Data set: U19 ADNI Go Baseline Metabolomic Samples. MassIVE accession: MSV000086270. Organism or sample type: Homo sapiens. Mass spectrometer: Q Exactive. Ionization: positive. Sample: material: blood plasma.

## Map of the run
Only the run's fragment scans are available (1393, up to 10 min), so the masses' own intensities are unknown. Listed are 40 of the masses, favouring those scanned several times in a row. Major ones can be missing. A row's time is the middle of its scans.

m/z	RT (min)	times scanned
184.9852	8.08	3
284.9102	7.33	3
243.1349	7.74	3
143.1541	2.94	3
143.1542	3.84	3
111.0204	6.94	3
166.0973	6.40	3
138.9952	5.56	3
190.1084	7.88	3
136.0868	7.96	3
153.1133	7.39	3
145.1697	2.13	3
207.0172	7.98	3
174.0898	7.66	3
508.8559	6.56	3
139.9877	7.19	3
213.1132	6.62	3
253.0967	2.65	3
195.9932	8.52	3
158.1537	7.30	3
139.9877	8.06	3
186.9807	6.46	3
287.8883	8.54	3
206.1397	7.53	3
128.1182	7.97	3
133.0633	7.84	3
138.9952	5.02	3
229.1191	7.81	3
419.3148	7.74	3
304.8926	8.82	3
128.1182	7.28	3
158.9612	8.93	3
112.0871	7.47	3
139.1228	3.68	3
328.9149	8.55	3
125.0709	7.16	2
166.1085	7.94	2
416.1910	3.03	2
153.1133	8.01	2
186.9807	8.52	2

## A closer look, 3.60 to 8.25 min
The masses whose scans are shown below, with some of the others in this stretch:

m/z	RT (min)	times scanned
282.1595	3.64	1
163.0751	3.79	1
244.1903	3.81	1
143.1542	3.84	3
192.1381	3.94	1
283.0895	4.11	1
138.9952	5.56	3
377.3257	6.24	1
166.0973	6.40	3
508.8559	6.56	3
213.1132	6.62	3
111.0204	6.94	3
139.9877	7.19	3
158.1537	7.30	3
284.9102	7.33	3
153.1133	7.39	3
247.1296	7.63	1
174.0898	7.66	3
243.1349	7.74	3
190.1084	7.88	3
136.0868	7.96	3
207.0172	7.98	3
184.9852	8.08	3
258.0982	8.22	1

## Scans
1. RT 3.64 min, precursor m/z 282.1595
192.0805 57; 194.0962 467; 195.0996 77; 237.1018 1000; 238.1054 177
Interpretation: C17H20N3O+; most likely C17H19N3O as [M+H]+. No structure assigned. (p = 0.99). Class: Benzazepines.
Assigned peaks:
- 192.0805 C14H10N+
- 194.0962 C14H12N+
- 237.1018 C15H13N2O+
Chance of each structure for C17H19N3O [M+H]+:
- 0.14 CN(C)C1Cc2ccccc2N(C(N)=O)c2ccccc21 (in silico)
- 0.86 not listed

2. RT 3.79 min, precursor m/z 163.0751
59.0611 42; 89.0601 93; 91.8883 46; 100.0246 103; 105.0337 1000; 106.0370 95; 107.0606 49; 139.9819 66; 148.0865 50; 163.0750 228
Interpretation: The ion is C10H11O2+. (p = 0.94).
Assigned peaks:
- 105.0337 C7H5O+
- 163.0750 C10H11O2+ (precursor)
Chance of each structure:
- 0.05 3-hydroxypropyl benzoate, O=C(OCCCO)c1ccccc1 as [M+H-H2O]+
- 0.05 Benzoylacetone, CC(=O)CC(=O)c1ccccc1 as [M+H]+
- 0.04 Allyl benzoate, C=CCOC(=O)c1ccccc1 as [M+H]+
- 0.86 not listed

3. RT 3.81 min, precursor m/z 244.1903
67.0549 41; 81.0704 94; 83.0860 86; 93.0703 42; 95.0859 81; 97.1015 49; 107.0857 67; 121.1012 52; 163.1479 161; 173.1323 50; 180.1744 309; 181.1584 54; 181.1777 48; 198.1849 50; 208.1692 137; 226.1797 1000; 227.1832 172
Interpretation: C13H26NO3+; most likely C13H25NO3 as [M+H]+. No structure assigned. (p = 0.98). Class: Fatty Acyls.
Assigned peaks:
- 67.0549 C5H7+
- 81.0704 C6H9+
- 83.0860 C6H11+
- 93.0703 C7H9+
- 95.0859 C7H11+
- 97.1015 C7H13+
- 107.0857 C8H11+
- 121.1012 C9H13+
- 163.1479 C12H19+
- 173.1323 C13H17+
- 180.1744 C12H22N+
- 181.1584 C12H21O+
- 198.1849 C12H24NO+
- 208.1692 C13H22NO+
- 226.1797 C13H24NO2+
Chance of each structure for C13H25NO3 [M+H]+:
- 0.21 13-amino-13-oxotridecanoic acid, NC(=O)CCCCCCCCCCCC(=O)O (in silico)
- 0.79 not listed

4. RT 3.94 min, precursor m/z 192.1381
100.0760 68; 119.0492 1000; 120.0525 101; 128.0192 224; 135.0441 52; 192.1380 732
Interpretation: The ion is C12H18NO+. (p = 1.00). Class: Benzene and substituted derivatives.
Assigned peaks:
- 100.0760 C5H10NO+
- 119.0492 C8H7O+
- 192.1380 C12H18NO+ (precursor)

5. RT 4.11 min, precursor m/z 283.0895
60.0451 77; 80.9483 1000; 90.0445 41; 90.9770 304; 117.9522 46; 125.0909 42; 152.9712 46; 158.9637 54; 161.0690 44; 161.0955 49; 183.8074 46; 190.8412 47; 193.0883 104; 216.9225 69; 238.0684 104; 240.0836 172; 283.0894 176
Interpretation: Mass differences fit HNCO to 240.0836, CH3NO to 238.0684.

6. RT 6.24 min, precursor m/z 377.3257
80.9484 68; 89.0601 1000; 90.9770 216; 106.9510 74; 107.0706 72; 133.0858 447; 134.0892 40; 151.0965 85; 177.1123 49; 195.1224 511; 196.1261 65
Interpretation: C21H45O5+; most likely C21H44O5 as [M+H]+. No structure assigned. (p = 0.98). Class: Organooxygen compounds.
Assigned peaks:
- 107.0706 C4H11O3+
- 151.0965 C6H15O4+
- 195.1224 C8H19O5+
Chance of each structure for C21H44O5 [M+H]+:
- 0.46 2-[2-[2-(2-tridecoxyethoxy)ethoxy]ethoxy]ethanol, CCCCCCCCCCCCCOCCOCCOCCOCCO
- 0.03 2-[2-[2-[2-(11-methyldodecoxy)ethoxy]ethoxy]ethoxy]ethanol, CC(C)CCCCCCCCCCOCCOCCOCCOCCO
- 0.51 not listed

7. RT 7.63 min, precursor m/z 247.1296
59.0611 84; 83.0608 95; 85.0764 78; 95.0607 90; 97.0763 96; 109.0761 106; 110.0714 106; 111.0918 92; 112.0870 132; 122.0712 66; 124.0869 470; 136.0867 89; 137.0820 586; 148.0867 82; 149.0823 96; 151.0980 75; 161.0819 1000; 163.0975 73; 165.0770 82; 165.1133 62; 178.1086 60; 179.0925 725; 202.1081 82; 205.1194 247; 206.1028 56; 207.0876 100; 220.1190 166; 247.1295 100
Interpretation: Mass differences fit HCN to 220.1190, C2H2O to 205.1194. By mass alone: 165.1133 C8H13N4+, 163.0975 C8H11N4+, 161.0819 C8H9N4+, 151.0980 C7H11N4+, 149.0823 C7H9N4+, 148.0867 C8H10N3+, 137.0820 C6H9N4+, 136.0867 C7H10N3+, 124.0869 C6H10N3+, 122.0712 C6H8N3+, 112.0870 C5H10N3+, 111.0918 C6H11N2+, 110.0714 C5H8N3+, 109.0761 C6H9N2+, 97.0763 C5H9N2+, 95.0607 C5H7N2+, 85.0764 C4H9N2+, 83.0608 C4H7N2+. Tentative formulas, best first: C11H15N6O+, score 0.16.

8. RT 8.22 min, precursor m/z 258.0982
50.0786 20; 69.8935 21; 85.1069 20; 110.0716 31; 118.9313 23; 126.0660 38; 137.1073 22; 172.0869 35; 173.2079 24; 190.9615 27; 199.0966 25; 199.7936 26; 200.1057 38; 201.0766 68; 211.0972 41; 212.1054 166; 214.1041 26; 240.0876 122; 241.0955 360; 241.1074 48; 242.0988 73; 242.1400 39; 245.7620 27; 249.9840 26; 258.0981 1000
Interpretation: C12H12N5O2+; most likely C12H11N5O2 as [M+H]+. No structure assigned. (p = 0.92).
Assigned peaks:
- 110.0716 C5H8N3+
- 126.0660 C5H8N3O+
- 172.0869 C10H10N3+
- 200.1057 C11H12N4+•
- 201.0766 C10H9N4O+
- 240.0876 C12H10N5O+
- 241.0955 C12H11N5O+•
- 258.0981 C12H12N5O2+ (precursor)

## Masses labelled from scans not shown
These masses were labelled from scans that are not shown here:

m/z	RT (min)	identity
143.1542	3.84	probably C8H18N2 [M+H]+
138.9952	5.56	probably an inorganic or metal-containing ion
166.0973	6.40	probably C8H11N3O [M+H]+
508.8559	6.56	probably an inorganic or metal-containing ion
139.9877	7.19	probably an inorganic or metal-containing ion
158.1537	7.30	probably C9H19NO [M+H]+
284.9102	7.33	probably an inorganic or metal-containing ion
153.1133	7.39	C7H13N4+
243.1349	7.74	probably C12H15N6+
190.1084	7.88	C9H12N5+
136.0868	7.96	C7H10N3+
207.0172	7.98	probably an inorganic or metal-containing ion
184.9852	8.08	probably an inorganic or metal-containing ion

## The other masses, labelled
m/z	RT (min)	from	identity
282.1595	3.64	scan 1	probably C17H19N3O [M+H]+
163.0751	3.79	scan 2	C10H11O2+
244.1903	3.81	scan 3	probably C13H25NO3 [M+H]+
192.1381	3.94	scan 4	C12H18NO+
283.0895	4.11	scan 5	not assigned
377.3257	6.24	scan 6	probably C21H44O5 [M+H]+
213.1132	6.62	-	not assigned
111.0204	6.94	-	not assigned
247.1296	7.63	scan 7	not assigned
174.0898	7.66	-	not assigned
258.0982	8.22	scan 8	probably C12H11N5O2 [M+H]+